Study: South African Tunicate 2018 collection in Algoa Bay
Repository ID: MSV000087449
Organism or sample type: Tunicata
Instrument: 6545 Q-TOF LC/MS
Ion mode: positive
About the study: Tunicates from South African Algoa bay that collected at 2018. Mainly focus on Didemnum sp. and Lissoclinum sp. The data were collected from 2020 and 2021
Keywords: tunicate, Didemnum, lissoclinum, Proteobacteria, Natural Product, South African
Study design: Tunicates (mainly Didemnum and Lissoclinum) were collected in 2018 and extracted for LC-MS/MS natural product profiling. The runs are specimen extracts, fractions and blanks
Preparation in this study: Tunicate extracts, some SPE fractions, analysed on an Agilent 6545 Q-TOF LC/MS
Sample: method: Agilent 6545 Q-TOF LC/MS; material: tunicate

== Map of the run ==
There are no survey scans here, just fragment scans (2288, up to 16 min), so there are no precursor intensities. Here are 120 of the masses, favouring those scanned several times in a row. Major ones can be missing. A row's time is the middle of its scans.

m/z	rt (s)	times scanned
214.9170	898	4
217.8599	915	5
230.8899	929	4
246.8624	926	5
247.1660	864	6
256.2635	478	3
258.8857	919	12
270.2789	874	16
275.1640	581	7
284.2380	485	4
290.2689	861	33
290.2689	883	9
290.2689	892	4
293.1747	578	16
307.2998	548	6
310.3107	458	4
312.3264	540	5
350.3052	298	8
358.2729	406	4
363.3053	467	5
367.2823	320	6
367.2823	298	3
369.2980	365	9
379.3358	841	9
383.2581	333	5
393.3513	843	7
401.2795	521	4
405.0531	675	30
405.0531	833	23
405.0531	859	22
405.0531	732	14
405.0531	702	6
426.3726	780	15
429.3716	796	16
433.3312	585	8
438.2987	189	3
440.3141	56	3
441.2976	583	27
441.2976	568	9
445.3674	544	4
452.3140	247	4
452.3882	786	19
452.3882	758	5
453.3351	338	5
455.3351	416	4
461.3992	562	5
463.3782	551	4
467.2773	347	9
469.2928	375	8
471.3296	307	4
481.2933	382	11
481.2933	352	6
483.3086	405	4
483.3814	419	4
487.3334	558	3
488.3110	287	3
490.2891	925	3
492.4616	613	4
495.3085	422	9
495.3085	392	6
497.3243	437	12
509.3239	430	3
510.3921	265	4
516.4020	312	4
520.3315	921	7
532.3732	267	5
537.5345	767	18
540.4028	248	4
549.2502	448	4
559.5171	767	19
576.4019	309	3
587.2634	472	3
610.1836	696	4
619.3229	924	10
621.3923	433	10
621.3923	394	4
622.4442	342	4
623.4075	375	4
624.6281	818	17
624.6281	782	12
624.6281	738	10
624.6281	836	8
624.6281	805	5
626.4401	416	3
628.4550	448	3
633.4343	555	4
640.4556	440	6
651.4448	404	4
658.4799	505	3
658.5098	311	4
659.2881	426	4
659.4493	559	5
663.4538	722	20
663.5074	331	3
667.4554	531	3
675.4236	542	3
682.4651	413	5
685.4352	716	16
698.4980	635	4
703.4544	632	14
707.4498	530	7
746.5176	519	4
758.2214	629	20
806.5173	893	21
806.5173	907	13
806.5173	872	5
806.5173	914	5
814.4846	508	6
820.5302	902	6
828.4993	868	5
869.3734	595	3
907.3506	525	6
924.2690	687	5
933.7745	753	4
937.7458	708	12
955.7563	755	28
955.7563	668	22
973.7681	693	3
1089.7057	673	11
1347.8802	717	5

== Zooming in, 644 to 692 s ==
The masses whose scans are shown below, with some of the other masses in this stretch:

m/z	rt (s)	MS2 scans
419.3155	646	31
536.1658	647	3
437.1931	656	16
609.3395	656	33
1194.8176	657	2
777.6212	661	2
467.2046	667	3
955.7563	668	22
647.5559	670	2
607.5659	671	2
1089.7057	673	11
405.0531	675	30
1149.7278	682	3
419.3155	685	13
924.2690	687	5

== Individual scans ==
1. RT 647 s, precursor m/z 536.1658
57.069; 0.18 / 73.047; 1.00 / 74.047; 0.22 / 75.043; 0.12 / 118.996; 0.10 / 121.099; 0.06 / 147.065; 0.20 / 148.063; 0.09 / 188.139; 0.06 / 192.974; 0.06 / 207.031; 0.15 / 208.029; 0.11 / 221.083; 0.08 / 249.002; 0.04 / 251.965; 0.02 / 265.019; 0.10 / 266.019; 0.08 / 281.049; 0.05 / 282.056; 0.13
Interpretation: Reads as siloxane background ion.

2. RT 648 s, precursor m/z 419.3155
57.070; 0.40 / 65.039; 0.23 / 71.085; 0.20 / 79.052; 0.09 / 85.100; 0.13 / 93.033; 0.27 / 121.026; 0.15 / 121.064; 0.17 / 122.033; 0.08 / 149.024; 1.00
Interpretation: C26H42O4, seen as [M+H]+. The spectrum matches Diisononyl phthalate, O=C(OCCCCCCC(C)C)c1ccccc1C(=O)OCCCCCCC(C)C (MSI level 2). Stereochemistry is not determined.
Peak assignments: 149.024: C8H5O3+; 93.033: C6H5O+; 71.085: C5H11+; 65.039: C5H5+; 57.070: C4H9+

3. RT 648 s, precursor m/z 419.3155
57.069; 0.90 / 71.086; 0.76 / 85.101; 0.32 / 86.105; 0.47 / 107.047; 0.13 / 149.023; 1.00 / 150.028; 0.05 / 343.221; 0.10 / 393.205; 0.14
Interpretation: Formula candidates: C26H43O4+ 0.78. Top candidate: [M+H]+ of C26H42O4. Under C26H43O4+: fragment formulas: 149.023 C8H5O3+, 85.101 C6H13+, 71.086 C5H11+, 57.069 C4H9+. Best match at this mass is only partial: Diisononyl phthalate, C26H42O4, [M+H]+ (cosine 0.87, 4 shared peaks).

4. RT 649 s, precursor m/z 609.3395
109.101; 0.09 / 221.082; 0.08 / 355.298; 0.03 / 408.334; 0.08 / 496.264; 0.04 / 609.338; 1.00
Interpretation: Best ion formula, uncertain: C34H50NaO8+. This scan alone may not settle the call.
Peak assignments: 609.338: C34H50NaO8+ precursor; 408.334: C27H45NaO+•; 109.101: C8H13+

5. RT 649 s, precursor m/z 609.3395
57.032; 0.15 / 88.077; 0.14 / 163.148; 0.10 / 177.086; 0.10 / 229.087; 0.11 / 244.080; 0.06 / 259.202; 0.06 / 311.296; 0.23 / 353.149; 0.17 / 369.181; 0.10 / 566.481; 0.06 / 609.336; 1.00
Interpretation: Best ion formula, uncertain: C34H50NaO8+. This scan alone may not settle the call.

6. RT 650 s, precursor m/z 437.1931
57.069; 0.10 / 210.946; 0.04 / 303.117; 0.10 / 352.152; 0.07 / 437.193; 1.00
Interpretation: Best ion formula, uncertain: C24H30NaO6+. This scan alone may not settle the call.

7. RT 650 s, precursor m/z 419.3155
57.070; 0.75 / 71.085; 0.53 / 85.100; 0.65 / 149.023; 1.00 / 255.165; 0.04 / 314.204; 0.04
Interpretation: Precursor ion composition C26H43O4+; no structure assigned.
Peak assignments: 149.023: C8H5O3+; 85.100: C6H13+; 71.085: C5H11+; 57.070: C4H9+

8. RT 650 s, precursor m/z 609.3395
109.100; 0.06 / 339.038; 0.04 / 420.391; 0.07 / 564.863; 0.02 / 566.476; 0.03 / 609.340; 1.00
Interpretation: Best ion formula, uncertain: C34H50NaO8+. This scan alone may not settle the call.

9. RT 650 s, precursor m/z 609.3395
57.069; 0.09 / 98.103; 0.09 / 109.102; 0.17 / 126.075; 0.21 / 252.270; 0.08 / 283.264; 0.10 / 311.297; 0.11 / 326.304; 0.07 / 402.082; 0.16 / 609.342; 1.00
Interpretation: Best ion formula, uncertain: C34H50NaO8+. This scan alone may not settle the call.

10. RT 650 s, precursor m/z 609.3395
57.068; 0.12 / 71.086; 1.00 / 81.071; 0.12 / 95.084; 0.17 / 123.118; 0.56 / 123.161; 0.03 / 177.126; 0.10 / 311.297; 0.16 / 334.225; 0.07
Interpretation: Best ion formula, uncertain: C34H50NaO8+. This scan alone may not settle the call.
Peak assignments: 177.126: C12H17O+; 123.118: C9H15+; 81.071: C6H9+; 71.086: C5H11+

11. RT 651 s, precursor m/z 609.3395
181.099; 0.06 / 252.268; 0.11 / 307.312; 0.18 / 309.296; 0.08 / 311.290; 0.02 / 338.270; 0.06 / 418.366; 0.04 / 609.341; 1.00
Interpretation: Best ion formula, uncertain: C34H50NaO8+. This scan alone may not settle the call.

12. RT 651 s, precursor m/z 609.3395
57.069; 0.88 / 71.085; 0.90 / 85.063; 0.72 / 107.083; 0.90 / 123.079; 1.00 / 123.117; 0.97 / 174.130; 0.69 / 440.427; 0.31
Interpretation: Best ion formula, uncertain: C32H45N6O6+.
Peak assignments: 123.117: C9H15+; 123.079: C6H9N3+•; 71.085: C5H11+; 57.069: C4H9+
Candidates for C32H44N6O6 [M+H]+, with the chance of each: COc1cc(Nc2c(C#N)cc([N+](=O)[O-])cc2C#N)c(NC(=O)CC(C)CC(C)(C)C)cc1N(CCCCO)CCCCO, p=43%; other, p=57%

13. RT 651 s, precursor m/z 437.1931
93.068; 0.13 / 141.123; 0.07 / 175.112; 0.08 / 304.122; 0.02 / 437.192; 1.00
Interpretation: Best ion formula, uncertain: C24H30NaO6+. This scan alone may not settle the call.

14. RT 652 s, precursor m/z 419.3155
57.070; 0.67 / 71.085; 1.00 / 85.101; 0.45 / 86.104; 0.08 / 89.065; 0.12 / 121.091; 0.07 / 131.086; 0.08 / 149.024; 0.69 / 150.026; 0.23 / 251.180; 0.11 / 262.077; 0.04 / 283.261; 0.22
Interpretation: C26H43O4+; most likely C26H42O4 as [M+H]+. No structure assigned. This scan alone may not settle the call.
Peak assignments: 149.024: C8H5O3+; 131.086: C10H11+; 85.101: C6H13+; 71.085: C5H11+; 57.070: C4H9+

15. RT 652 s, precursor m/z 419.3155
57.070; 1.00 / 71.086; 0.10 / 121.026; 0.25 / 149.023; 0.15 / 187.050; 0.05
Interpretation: C26H43O4+; most likely C26H42O4 as [M+H]+. No structure assigned.
Peak assignments: 149.023: C8H5O3+; 71.086: C5H11+; 57.070: C4H9+
Candidates for C26H42O4 [M+H]+, with the chance of each: Diisononyl phthalate, CC(C)CCCCCCOC(=O)c1ccccc1C(=O)OCCCCCCC(C)C, p=25%; CC(C)CCCCCCCCOC(=O)c1ccccc1C(=O)OCCCCC(C)C, p=9%; CC(C)CCCCCCCOC(=O)c1ccccc1C(=O)OCCCCCC(C)C, p=7%; Bis(3,5,5-trimethylhexyl) phthalate, CC(CCOC(=O)c1ccccc1C(=O)OCCC(C)CC(C)(C)C)CC(C)(C)C, p=5%; Octyl decyl phthalate, CCCCCCCCCCOC(=O)c1ccccc1C(=O)OCCCCCCCC, p=4%; other, p=50%

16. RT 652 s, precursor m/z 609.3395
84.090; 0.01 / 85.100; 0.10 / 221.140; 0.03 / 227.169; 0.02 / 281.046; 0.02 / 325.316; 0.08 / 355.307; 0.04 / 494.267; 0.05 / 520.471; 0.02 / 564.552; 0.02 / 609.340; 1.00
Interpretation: Best ion formula, uncertain: C34H50NaO8+. This scan alone may not settle the call.

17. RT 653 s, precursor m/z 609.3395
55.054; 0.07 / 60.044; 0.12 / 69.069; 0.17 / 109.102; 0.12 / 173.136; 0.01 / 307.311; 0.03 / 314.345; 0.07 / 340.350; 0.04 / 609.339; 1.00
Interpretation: Tentatively Cc1cc(CCC(=O)OCCOCCOCCOC(=O)CCc2cc(C)c(O)c(C(C)(C)C)c2)cc(C(C)(C)C)c1O (C34H50O8, [M+Na]+). This ion alone may not settle the call.
Peak assignments: 609.339: C34H50NaO8+ precursor; 109.102: C8H13+; 69.069: C5H9+; 55.054: C4H7+

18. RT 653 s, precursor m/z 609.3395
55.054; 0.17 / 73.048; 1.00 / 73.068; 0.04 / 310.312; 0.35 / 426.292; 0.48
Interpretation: Best ion formula, uncertain: C34H50NaO8+. This scan alone may not settle the call. Some main peaks are unassigned, so the spectrum may be mixed.

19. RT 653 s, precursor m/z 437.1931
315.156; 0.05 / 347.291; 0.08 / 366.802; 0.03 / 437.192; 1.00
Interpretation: Best ion formula, uncertain: C24H30NaO6+.

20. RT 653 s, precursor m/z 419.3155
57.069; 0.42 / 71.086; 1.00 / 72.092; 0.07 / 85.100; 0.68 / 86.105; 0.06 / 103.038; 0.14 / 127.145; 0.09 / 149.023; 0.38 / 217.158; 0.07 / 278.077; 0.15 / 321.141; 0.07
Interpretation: Formula candidates: C26H43O4+ 0.81. Top candidate: [M+H]+ of C26H42O4. Under C26H43O4+: assigned ions: 217.158 C15H21O+, 149.023 C8H5O3+, 103.038 C4H7O3+, 85.100 C6H13+, 71.086 C5H11+, 57.069 C4H9+. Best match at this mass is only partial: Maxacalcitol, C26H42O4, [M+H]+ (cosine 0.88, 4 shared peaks).

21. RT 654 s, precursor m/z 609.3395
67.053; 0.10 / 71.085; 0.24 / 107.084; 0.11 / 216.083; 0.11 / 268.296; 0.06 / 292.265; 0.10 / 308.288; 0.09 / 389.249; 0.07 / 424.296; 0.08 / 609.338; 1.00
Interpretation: Best ion formula, uncertain: C34H50NaO8+. This scan alone may not settle the call.
Peak assignments: 609.338: C34H50NaO8+ precursor; 71.085: C5H11+

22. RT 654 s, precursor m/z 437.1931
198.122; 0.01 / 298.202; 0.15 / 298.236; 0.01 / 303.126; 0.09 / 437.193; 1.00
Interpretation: Best ion formula, uncertain: C24H30NaO6+. This scan alone may not settle the call.

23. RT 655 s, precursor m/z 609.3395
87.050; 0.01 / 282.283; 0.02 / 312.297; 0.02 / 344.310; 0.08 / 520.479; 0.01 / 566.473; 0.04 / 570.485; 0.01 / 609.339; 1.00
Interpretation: Best ion formula, uncertain: C34H50NaO8+. This scan alone may not settle the call.

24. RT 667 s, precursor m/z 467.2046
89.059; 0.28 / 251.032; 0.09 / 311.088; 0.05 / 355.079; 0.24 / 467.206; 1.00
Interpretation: Ion formula C25H32NaO7+; adduct and structure open.
Peak assignments: 467.206: C25H32NaO7+ precursor; 355.079: C17H16NaO7+; 311.088: C16H16NaO5+; 251.032: C13H8NaO4+

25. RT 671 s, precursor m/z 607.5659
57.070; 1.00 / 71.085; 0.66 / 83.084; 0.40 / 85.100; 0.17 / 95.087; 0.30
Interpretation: Ion formula C39H75O4+; adduct and structure open.
Peak assignments: 71.085: C5H11+; 57.070: C4H9+

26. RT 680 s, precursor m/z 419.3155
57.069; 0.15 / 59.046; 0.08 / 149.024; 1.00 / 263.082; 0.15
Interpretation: Ion formula C26H43O4+; adduct and structure open.
Peak assignments: 149.024: C8H5O3+
Candidates for C26H42O4 [M+H]+, with the chance of each: Diisononyl phthalate, CC(C)CCCCCCOC(=O)c1ccccc1C(=O)OCCCCCCC(C)C, p=26%; Maxacalcitol, C=C1C(=CC=C2CCCC3(C)C2CCC3C(C)OCCC(C)(C)O)CC(O)CC1O, p=5%; other, p=69%

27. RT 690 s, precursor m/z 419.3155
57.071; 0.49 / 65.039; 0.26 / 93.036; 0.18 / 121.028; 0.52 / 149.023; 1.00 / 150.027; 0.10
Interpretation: C26H42O4, seen as [M+H]+. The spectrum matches Diisononyl phthalate, CC(C)CCCCCCOC(=O)c1ccccc1C(=O)OCCCCCCC(C)C (MSI level 2). No standard was run, so an isomer is possible.
Peak assignments: 149.023: C8H5O3+; 121.028: C7H5O2+; 65.039: C5H5+; 57.071: C4H9+

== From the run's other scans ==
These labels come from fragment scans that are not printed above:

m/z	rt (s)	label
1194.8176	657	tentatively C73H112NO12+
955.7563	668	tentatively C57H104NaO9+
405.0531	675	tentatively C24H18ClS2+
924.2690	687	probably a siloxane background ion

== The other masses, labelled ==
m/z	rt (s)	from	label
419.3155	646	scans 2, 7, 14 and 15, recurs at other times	putatively Diisononyl phthalate or an isomer, C26H42O4 [M+H]+, usually a lab contaminant (perhaps background, or a peak's tail)
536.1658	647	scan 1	probably a siloxane background ion
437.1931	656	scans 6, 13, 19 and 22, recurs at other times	tentatively C24H30NaO6+ (perhaps background, or a peak's tail)
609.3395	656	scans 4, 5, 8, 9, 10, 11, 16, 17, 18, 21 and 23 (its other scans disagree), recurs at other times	tentatively Cc1cc(CCC(=O)OCCOCCOCCOC(=O)CCc2cc(C)c(O)c(C(C)(C)C)c2)cc(C(C)(C)C)c1O, C34H50O8 [M+Na]+, usually a lab contaminant (perhaps background, or a peak's tail)
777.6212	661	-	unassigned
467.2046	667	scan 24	C25H32NaO7+
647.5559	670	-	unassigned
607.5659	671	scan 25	C39H75O4+
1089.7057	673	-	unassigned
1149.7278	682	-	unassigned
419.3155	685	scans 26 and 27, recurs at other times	putatively Diisononyl phthalate or an isomer, C26H42O4 [M+H]+, usually a lab contaminant (perhaps background, or a peak's tail)